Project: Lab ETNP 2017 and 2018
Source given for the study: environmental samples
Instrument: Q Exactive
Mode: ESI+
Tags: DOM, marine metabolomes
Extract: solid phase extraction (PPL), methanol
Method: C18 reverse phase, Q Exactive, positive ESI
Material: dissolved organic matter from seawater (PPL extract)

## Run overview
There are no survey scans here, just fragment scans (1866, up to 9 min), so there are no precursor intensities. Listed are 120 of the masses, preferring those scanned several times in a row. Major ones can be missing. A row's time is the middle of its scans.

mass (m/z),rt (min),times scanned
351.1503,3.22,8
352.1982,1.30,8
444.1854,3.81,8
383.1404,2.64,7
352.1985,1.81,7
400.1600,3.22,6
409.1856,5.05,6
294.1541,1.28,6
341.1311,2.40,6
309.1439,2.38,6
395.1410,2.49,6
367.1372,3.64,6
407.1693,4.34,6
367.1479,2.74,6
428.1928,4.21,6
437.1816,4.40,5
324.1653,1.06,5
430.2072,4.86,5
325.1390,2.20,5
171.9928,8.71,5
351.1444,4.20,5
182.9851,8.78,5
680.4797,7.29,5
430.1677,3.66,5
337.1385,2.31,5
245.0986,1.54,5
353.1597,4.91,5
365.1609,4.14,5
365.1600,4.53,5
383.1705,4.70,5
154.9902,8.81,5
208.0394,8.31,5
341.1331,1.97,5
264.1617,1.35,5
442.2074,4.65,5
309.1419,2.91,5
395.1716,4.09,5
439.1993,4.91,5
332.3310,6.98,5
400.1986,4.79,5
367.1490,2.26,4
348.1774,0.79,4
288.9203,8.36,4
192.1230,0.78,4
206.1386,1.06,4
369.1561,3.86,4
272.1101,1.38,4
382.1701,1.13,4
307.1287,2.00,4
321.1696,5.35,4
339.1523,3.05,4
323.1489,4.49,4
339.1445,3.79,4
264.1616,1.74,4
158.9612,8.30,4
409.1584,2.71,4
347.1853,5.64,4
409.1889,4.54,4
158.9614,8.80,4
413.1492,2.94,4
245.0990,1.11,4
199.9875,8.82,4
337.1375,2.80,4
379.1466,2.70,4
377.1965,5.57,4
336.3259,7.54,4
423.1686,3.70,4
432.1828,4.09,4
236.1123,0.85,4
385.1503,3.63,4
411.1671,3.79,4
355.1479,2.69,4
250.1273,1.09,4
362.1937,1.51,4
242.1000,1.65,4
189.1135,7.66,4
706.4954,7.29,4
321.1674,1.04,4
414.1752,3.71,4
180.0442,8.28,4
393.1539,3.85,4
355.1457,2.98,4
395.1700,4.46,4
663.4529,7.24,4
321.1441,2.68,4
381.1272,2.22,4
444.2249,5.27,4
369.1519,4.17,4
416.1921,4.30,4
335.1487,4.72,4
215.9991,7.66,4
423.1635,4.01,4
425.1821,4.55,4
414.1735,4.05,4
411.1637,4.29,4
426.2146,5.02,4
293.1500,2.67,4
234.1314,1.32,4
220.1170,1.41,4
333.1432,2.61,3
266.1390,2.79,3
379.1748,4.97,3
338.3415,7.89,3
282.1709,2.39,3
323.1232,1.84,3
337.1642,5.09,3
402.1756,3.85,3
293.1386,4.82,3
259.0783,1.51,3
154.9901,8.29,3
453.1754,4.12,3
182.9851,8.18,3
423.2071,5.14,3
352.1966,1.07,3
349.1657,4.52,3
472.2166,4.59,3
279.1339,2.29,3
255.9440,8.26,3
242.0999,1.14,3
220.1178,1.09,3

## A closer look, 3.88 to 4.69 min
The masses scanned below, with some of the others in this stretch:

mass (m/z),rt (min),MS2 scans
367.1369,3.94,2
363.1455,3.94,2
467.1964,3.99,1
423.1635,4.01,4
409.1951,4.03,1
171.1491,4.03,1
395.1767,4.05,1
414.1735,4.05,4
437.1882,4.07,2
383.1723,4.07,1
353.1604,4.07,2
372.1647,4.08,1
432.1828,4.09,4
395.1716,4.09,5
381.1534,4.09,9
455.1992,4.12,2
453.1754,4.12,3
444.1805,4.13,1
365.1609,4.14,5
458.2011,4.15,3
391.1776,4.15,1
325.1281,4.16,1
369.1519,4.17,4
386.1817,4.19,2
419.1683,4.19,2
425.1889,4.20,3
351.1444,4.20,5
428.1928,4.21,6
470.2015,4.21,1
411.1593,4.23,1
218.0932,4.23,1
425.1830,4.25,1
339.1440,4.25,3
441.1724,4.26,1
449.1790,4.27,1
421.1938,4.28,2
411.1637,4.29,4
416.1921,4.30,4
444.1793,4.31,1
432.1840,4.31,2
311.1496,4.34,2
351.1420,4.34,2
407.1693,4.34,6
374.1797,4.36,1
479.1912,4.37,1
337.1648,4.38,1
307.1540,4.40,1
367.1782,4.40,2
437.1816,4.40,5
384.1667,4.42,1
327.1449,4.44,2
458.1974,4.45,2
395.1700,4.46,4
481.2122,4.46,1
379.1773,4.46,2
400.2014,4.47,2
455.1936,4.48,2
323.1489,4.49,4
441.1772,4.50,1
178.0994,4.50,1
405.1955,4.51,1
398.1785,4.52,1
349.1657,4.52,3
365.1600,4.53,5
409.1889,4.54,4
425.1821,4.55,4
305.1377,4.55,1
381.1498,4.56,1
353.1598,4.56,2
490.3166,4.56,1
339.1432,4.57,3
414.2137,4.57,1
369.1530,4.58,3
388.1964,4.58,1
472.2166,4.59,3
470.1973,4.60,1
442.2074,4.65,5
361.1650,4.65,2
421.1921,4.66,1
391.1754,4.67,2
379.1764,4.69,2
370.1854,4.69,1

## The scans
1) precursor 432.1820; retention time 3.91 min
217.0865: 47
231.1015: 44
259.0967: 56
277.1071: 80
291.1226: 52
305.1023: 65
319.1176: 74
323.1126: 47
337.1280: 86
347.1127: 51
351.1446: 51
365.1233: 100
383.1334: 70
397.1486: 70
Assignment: Reads as metal adduct ion.

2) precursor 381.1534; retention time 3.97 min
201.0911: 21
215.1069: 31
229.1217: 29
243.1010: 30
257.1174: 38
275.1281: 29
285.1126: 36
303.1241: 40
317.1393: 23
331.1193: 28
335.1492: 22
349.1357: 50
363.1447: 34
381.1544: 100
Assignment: Ion C19H25O8+, likely [M+H]+ of C19H24O8; structure open.
Annotated peaks:
  201.0911 C13H13O2+
  215.1069 C14H15O2+
  229.1217 C15H17O2+
  243.1010 C15H15O3+
  257.1174 C16H17O3+
  275.1281 C16H19O4+
  285.1126 C17H17O4+
  303.1241 C17H19O5+ loss of C2H6O3
  317.1393 C18H21O5+ loss of CH2O2 + H2O
  331.1193 C18H19O6+
  335.1492 C18H23O6+ loss of CH2O2
  363.1447 C19H23O7+ loss of H2O
  381.1544 C19H25O8+ precursor

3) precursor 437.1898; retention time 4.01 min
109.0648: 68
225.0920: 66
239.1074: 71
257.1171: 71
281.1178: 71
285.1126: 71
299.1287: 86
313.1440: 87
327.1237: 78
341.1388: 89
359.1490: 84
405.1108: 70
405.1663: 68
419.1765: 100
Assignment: Reads as metal adduct ion.

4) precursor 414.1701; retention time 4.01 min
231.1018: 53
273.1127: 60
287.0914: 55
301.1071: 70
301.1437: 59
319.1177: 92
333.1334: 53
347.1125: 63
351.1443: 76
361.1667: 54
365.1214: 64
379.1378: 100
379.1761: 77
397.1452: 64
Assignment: Reads as metal adduct ion.

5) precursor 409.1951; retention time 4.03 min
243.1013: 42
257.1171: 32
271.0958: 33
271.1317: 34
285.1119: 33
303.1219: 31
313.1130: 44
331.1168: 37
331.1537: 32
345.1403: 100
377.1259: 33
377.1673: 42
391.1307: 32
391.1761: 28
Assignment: No confident formula. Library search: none.

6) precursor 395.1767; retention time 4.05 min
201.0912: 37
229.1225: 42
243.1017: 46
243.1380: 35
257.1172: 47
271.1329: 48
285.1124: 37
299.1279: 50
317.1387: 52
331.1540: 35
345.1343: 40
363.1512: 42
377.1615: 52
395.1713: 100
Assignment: Reads as calcium adduct ion (CaC16H35O6S+).

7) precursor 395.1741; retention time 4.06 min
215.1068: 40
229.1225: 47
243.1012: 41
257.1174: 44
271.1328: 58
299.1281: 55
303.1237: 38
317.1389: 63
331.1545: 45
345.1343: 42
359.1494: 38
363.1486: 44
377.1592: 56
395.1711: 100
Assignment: Reads as calcium adduct ion (CaC16H35O6S+).

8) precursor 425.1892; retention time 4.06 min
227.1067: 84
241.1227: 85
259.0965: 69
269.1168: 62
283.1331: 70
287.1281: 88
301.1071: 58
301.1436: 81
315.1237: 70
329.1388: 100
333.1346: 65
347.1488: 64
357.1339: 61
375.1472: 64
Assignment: Reads as calcium adduct ion (CaC17H37O7S+).

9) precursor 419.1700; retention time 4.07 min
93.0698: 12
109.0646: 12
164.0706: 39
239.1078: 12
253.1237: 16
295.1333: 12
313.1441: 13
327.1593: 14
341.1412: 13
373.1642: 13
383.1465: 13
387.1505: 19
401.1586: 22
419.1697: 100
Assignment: Ion C22H27O8+, likely [M+H]+ of C22H26O8; structure open.
Annotated peaks:
  93.0698 C7H9+
  109.0646 C7H9O+
  239.1078 C16H15O2+
  253.1237 C17H17O2+
  295.1333 C19H19O3+
  313.1441 C19H21O4+
  327.1593 C20H23O4+ loss of C2H4O4
  373.1642 C21H25O6+ loss of CH2O2
  401.1586 C22H25O7+ loss of H2O
  419.1697 C22H27O8+ precursor

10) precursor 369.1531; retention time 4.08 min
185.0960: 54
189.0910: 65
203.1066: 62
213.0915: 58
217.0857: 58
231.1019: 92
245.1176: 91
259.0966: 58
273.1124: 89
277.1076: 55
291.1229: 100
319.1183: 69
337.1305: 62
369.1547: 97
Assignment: Ion C18H25O8+, likely [M+H]+ of C18H24O8; structure open.
Annotated peaks:
  185.0960 C13H13O+
  189.0910 C12H13O2+
  203.1066 C13H15O2+
  217.0857 C13H13O3+
  231.1019 C14H15O3+
  245.1176 C15H17O3+
  259.0966 C15H15O4+
  273.1124 C16H17O4+
  277.1076 C15H17O5+ loss of C3H8O3
  291.1229 C16H19O5+ loss of C2H6O3
  319.1183 C17H19O6+
  369.1547 C18H25O8+ precursor

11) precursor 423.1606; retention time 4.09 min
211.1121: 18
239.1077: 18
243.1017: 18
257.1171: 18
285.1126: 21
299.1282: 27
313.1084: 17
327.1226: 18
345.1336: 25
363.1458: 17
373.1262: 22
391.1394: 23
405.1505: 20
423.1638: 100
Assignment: Reads as calcium adduct ion (CaC16H33NO7S+).

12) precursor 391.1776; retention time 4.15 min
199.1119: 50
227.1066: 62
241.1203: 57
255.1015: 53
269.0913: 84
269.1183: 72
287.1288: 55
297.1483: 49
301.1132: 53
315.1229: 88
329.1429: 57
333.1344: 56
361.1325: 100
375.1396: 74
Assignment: The ion is C21H27O7+.
Annotated peaks:
  199.1119 C14H15O+
  227.1066 C15H15O2+
  255.1015 C16H15O3+
  269.1183 C17H17O3+
  287.1288 C17H19O4+
  297.1483 C19H21O3+ loss of C2H6O4
  315.1229 C18H19O5+ loss of C3H8O2
  333.1344 C18H21O6+ loss of C3H6O

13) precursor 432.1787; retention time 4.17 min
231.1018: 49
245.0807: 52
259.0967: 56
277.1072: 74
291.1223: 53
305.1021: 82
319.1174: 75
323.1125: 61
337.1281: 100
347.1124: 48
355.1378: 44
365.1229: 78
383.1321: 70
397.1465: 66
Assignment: Reads as metal adduct ion.

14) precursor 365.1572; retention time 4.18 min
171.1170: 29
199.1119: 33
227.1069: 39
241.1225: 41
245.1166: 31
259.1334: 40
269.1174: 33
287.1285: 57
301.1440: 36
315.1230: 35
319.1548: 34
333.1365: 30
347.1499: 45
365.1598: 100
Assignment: Ion C19H25O7+, likely [M+H]+ of C19H24O7; structure open.
Annotated peaks:
  171.1170 C13H15+
  199.1119 C14H15O+
  227.1069 C15H15O2+
  241.1225 C16H17O2+
  245.1166 C15H17O3+
  259.1334 C16H19O3+
  269.1174 C17H17O3+
  287.1285 C17H19O4+ loss of C2H6O3
  301.1440 C18H21O4+ loss of CH2O2 + H2O
  315.1230 C18H19O5+
  319.1548 C18H23O5+ loss of CH2O2
  347.1499 C19H23O6+ loss of H2O
  365.1598 C19H25O7+ precursor

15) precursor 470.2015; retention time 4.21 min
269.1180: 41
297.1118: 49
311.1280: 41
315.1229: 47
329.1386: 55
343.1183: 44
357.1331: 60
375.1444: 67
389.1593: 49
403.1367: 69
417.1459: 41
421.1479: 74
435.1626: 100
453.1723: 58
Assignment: The ion is C22H32NO10+.
Annotated peaks:
  311.1280 C19H19O4+
  329.1386 C19H21O5+
  343.1183 C19H19O6+
  357.1331 C20H21O6+
  375.1444 C20H23O7+
  389.1593 C21H25O7+
  403.1367 C21H23O8+
  421.1479 C21H25O9+

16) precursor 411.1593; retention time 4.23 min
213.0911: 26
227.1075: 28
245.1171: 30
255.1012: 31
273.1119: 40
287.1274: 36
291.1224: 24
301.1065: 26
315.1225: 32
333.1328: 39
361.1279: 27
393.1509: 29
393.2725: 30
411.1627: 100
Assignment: Reads as calcium adduct ion (CaC15H33NO7S+).

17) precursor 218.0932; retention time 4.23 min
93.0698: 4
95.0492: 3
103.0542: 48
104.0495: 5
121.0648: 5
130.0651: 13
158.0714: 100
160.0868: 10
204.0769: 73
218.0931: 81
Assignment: Ion C11H12N3O2+, likely [M+H]+ of C11H11N3O2; structure open.
Annotated peaks:
  93.0698 C7H9+
  103.0542 C8H7+
  104.0495 C7H6N+
  121.0648 C8H9O+ loss of C3H3N3O
  130.0651 C9H8N+ loss of C2H4N2O2
  158.0714 C9H8N3+ loss of C2H4O2
  160.0868 C9H10N3+ loss of C2H2O2
  204.0769 C10H10N3O2+ loss of CH2
  218.0931 C11H12N3O2+ precursor
Structure candidates for C11H11N3O2 [M+H]+, most likely first:
  14% COC(=O)c1nnc2cc(C)c(C)cc2n1 (in silico)
  86% none of these

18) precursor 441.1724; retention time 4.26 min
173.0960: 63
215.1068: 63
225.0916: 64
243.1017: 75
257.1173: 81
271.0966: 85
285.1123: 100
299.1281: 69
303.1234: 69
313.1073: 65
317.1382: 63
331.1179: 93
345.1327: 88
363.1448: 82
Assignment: Ion C21H29O10+, likely [M+H]+ of C21H28O10; structure open.
Annotated peaks:
  173.0960 C12H13O+
  215.1068 C14H15O2+
  225.0916 C15H13O2+
  243.1017 C15H15O3+
  257.1173 C16H17O3+
  299.1281 C18H19O4+
  303.1234 C17H19O5+
  313.1073 C18H17O5+
  317.1382 C18H21O5+
  331.1179 C18H19O6+
  345.1327 C19H21O6+
  363.1448 C19H23O7+ loss of C2H6O3

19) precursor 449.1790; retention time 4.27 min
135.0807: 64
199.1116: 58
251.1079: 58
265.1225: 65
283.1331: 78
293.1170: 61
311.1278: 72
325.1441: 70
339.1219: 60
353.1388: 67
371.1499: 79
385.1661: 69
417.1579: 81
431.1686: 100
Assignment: Ion C23H29O9+, likely [M+H]+ of C23H28O9; structure open. A better scan would help confirm this.
Annotated peaks:
  135.0807 C9H11O+
  199.1116 C14H15O+
  251.1079 C17H15O2+
  265.1225 C18H17O2+
  283.1331 C18H19O3+
  311.1278 C19H19O4+
  325.1441 C20H21O4+
  339.1219 C20H19O5+
  353.1388 C21H21O5+
  371.1499 C21H23O6+ loss of C2H6O3
  385.1661 C22H25O6+ loss of CH2O2 + H2O
  431.1686 C23H27O8+ loss of H2O

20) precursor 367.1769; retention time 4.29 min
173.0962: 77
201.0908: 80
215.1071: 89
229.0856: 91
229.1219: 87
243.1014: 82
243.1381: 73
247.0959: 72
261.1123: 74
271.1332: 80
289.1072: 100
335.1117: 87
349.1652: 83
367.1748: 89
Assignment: Ion C19H27O7+, likely [M+H]+ of C19H26O7; structure open.
Annotated peaks:
  173.0962 C12H13O+
  201.0908 C13H13O2+
  215.1071 C14H15O2+
  229.1219 C15H17O2+
  243.1381 C16H19O2+
  247.0959 C14H15O4+
  261.1123 C15H17O4+
  271.1332 C17H19O3+
  289.1072 C16H17O5+
  349.1652 C19H25O6+ loss of H2O
  367.1748 C19H27O7+ precursor

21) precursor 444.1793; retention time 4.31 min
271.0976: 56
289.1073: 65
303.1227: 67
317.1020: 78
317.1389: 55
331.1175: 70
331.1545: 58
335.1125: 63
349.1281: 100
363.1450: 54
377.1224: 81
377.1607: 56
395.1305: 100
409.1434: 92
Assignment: Reads as metal adduct ion.

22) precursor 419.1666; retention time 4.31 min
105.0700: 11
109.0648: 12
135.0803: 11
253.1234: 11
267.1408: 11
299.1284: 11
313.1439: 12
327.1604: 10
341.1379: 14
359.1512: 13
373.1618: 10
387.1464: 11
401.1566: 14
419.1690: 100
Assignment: Best ion formula, uncertain: C20H28NaO8+.
Annotated peaks:
  105.0700 C8H9+
  109.0648 C7H9O+
  135.0803 C9H11O+
  253.1234 C17H17O2+
  299.1284 C18H19O4+
  313.1439 C19H21O4+
  327.1604 C20H23O4+
  341.1379 C20H21O5+
  373.1618 C19H26NaO6+ loss of CH2O2
  401.1566 C20H26NaO7+ loss of H2O
  419.1690 C20H28NaO8+ precursor

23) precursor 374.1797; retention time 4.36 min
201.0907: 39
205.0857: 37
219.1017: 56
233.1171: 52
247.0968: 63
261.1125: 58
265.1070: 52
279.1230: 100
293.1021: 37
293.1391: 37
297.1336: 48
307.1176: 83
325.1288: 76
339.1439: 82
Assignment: Ion C17H28NO8+, likely [M+NH4]+ of C17H24O8; structure open.
Annotated peaks:
  201.0907 C13H13O2+
  205.0857 C12H13O3+
  233.1171 C14H17O3+
  247.0968 C14H15O4+
  261.1125 C15H17O4+
  265.1070 C14H17O5+
  279.1230 C15H19O5+
  293.1021 C15H17O6+
  293.1391 C16H21O5+
  297.1336 C15H21O6+ loss of C2H7NO2
  307.1176 C16H19O6+
  325.1288 C16H21O7+
  339.1439 C17H23O7+ loss of H2O + NH3

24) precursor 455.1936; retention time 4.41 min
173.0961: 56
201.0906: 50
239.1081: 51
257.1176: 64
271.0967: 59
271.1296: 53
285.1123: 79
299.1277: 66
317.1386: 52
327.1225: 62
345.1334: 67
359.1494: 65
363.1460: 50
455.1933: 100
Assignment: Reads as calcium adduct ion (CaC16H37N3O7S+).

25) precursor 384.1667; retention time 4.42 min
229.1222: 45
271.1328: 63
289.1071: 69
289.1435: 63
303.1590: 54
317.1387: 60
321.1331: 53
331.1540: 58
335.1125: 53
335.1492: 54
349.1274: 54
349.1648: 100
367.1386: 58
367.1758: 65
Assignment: The ion is C18H26NO8+.
Annotated peaks:
  229.1222 C15H17O2+
  271.1328 C17H19O3+
  289.1071 C16H17O5+
  289.1435 C17H21O4+ loss of CH5NO4
  321.1331 C17H21O6+ loss of CH5NO2
  335.1125 C17H19O7+
  349.1274 C18H21O7+ loss of H2O + NH3
  367.1386 C18H23O8+ loss of NH3

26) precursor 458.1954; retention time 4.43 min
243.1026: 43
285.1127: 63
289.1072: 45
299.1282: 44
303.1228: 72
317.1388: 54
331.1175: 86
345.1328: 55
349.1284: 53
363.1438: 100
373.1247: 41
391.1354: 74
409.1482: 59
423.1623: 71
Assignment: Reads as metal adduct ion.

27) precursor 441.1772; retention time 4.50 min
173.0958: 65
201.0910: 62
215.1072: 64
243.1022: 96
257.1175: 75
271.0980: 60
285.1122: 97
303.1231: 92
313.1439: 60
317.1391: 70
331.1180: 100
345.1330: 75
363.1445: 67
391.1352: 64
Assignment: Reads as calcium adduct ion (CaC17H36NO7Cl+).

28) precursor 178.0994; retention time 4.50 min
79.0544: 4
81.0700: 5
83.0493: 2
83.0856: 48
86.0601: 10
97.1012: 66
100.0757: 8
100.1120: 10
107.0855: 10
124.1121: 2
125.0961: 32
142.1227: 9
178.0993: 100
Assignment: Tentatively 8-chlorooctanamide, NC(=O)CCCCCCCCl (C8H16ClNO, [M+H]+).
Annotated peaks:
  79.0544 C6H7+
  81.0700 C6H9+
  83.0856 C6H11+ loss of C2H6ClNO
  86.0601 C4H8NO+ loss of C4H9Cl
  97.1012 C7H13+ loss of CH4ClNO
  100.0757 C5H10NO+ loss of C3H7Cl
  100.1120 C6H14N+ loss of C2H3ClO
  142.1227 C8H16NO+ loss of HCl
  178.0993 C8H17ClNO+ precursor
Structure candidates for C8H16ClNO [M+H]+, most likely first:
  64% 8-chlorooctanamide, NC(=O)CCCCCCCCl
  36% none of these

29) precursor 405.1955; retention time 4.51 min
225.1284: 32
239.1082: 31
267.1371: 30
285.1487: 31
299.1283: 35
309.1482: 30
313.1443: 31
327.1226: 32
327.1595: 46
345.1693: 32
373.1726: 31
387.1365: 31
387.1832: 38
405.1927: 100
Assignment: Reads as calcium adduct ion (CaC18H36NO4Cl+).

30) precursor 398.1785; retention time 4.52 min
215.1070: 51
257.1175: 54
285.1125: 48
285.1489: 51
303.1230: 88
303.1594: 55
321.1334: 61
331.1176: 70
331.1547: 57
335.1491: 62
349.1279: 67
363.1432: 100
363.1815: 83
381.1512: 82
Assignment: Best ion formula, uncertain: C19H28NO8+. A better scan would help confirm this.
Annotated peaks:
  215.1070 C14H15O2+
  257.1175 C16H17O3+
  285.1125 C17H17O4+
  285.1489 C18H21O3+
  303.1230 C17H19O5+
  303.1594 C18H23O4+ loss of CH5NO4
  321.1334 C17H21O6+ loss of C2H7NO2
  331.1176 C18H19O6+
  335.1491 C18H23O6+ loss of CH5NO2
  349.1279 C18H21O7+
  363.1432 C19H23O7+ loss of H2O + NH3

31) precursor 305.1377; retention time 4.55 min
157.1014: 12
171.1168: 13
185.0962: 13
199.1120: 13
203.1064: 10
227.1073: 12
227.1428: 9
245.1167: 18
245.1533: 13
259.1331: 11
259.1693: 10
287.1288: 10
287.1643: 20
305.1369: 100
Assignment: The ion is C17H21O5+.
Annotated peaks:
  157.1014 C12H13+
  171.1168 C13H15+
  185.0962 C13H13O+
  199.1120 C14H15O+
  203.1064 C13H15O2+
  227.1073 C15H15O2+ loss of C2H6O3
  227.1428 C16H19O+ loss of CH2O4
  245.1167 C15H17O3+ loss of C2H4O2
  259.1331 C16H19O3+ loss of CH2O2
  287.1288 C17H19O4+ loss of H2O
  305.1369 C17H21O5+ precursor

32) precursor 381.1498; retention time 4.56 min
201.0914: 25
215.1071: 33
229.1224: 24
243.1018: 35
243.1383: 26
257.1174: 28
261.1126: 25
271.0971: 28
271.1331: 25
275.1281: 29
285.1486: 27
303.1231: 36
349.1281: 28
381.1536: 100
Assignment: Reads as calcium adduct ion (CaC14H31NO6S+).

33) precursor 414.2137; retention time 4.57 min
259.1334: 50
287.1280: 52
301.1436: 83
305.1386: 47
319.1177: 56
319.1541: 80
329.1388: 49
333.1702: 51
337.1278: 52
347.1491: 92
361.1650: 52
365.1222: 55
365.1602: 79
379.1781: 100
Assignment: The ion is C20H32NO8+.
Annotated peaks:
  287.1280 C17H19O4+
  301.1436 C18H21O4+
  305.1386 C17H21O5+
  319.1177 C17H19O6+
  319.1541 C18H23O5+
  329.1388 C19H21O5+
  333.1702 C19H25O5+
  337.1278 C17H21O7+
  347.1491 C19H23O6+
  361.1650 C20H25O6+ loss of 2 H2O + NH3
  365.1602 C19H25O7+

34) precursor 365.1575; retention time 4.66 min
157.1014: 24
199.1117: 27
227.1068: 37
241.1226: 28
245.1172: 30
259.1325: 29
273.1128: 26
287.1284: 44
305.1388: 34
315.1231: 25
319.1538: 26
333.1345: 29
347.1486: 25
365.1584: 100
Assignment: Ion C19H25O7+, likely [M+H]+ of C19H24O7; structure open.
Annotated peaks:
  157.1014 C12H13+
  199.1117 C14H15O+
  227.1068 C15H15O2+
  241.1226 C16H17O2+
  245.1172 C15H17O3+
  259.1325 C16H19O3+
  273.1128 C16H17O4+ loss of C3H8O3
  287.1284 C17H19O4+ loss of C2H6O3
  305.1388 C17H21O5+ loss of C2H4O2
  315.1231 C18H19O5+
  319.1538 C18H23O5+ loss of CH2O2
  333.1345 C18H21O6+ loss of CH4O
  347.1486 C19H23O6+ loss of H2O
  365.1584 C19H25O7+ precursor

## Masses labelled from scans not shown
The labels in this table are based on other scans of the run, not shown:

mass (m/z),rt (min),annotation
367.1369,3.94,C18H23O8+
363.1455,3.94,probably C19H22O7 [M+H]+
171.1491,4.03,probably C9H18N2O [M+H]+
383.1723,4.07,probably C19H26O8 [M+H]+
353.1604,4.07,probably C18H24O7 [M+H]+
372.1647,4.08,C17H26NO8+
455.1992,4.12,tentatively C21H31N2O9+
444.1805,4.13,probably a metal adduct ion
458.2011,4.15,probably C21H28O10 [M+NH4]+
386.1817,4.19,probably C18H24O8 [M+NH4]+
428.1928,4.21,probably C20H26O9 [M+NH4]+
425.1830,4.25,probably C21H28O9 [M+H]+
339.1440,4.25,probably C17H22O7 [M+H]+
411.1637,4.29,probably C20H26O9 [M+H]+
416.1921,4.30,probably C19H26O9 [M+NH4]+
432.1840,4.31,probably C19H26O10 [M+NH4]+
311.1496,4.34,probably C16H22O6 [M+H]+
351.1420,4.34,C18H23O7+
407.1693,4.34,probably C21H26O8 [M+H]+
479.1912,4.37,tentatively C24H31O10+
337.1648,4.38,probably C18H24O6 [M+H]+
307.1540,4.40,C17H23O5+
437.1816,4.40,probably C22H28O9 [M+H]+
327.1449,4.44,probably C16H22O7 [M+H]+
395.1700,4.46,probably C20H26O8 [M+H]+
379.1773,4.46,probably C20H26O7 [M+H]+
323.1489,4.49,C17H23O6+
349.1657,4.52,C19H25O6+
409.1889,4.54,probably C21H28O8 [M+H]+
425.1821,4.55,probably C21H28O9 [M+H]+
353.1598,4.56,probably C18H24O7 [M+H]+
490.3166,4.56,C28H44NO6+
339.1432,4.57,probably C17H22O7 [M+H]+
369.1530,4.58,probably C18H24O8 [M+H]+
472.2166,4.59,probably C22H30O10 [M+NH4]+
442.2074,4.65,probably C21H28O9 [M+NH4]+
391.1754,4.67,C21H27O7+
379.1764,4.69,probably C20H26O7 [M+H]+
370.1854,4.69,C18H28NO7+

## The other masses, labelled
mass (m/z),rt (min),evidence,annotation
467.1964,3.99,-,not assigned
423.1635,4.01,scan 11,probably a calcium adduct ion
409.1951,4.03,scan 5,not assigned
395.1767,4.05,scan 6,probably a calcium adduct ion
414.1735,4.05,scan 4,probably a metal adduct ion
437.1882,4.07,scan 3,probably a metal adduct ion
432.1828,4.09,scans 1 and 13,probably a metal adduct ion
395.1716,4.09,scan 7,probably a calcium adduct ion
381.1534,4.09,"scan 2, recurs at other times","probably C19H24O8 [M+H]+ (perhaps background, or a peak's tail)"
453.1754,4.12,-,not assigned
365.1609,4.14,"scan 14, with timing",probably [M+H-H2O]+ of the molecule that gives 383.1723 (C19H26O8)
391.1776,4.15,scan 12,C21H27O7+
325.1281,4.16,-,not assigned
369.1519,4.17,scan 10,probably C18H24O8 [M+H]+
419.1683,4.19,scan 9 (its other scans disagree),probably C22H26O8 [M+H]+
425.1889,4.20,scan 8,probably a calcium adduct ion
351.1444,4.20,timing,probably [M+H-H2O]+ of the molecule that gives 386.1817 (C18H24O8)
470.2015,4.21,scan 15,C22H32NO10+
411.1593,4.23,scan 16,probably a calcium adduct ion
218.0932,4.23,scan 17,probably C11H11N3O2 [M+H]+
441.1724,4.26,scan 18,probably C21H28O10 [M+H]+
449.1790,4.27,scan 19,probably C23H28O9 [M+H]+
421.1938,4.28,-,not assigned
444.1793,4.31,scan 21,probably a metal adduct ion
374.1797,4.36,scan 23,probably C17H24O8 [M+NH4]+
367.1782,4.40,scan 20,probably C19H26O7 [M+H]+
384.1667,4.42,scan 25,C18H26NO8+
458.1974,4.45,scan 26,probably a metal adduct ion
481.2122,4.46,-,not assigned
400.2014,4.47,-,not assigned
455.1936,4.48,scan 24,probably a calcium adduct ion
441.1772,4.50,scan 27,probably a calcium adduct ion
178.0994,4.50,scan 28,"tentatively 8-chlorooctanamide, C8H16ClNO [M+H]+"
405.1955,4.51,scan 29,probably a calcium adduct ion
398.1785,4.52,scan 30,tentatively C19H28NO8+
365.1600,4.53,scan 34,probably C19H24O7 [M+H]+
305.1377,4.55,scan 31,C17H21O5+
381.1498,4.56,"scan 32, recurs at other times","probably a calcium adduct ion (perhaps background, or a peak's tail)"
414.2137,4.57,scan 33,C20H32NO8+
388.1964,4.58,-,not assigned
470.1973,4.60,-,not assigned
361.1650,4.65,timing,probably [M+H-H2O]+ of the molecule that gives 379.1764 (C20H26O7)
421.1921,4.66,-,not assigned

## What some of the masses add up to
- At 4.07 min, 2 masses probably come from one molecule, C19H26O8: 383.1723 [M+H]+ and 365.1609 [M+H-H2O]+.
- At 4.19 min, 2 masses probably come from one molecule, C18H24O8: 386.1817 [M+NH4]+ and 351.1444 [M+H-H2O]+.
- At 4.69 min, 2 masses probably come from one molecule, C20H26O7: 379.1764 [M+H]+ and 361.1650 [M+H-H2O]+.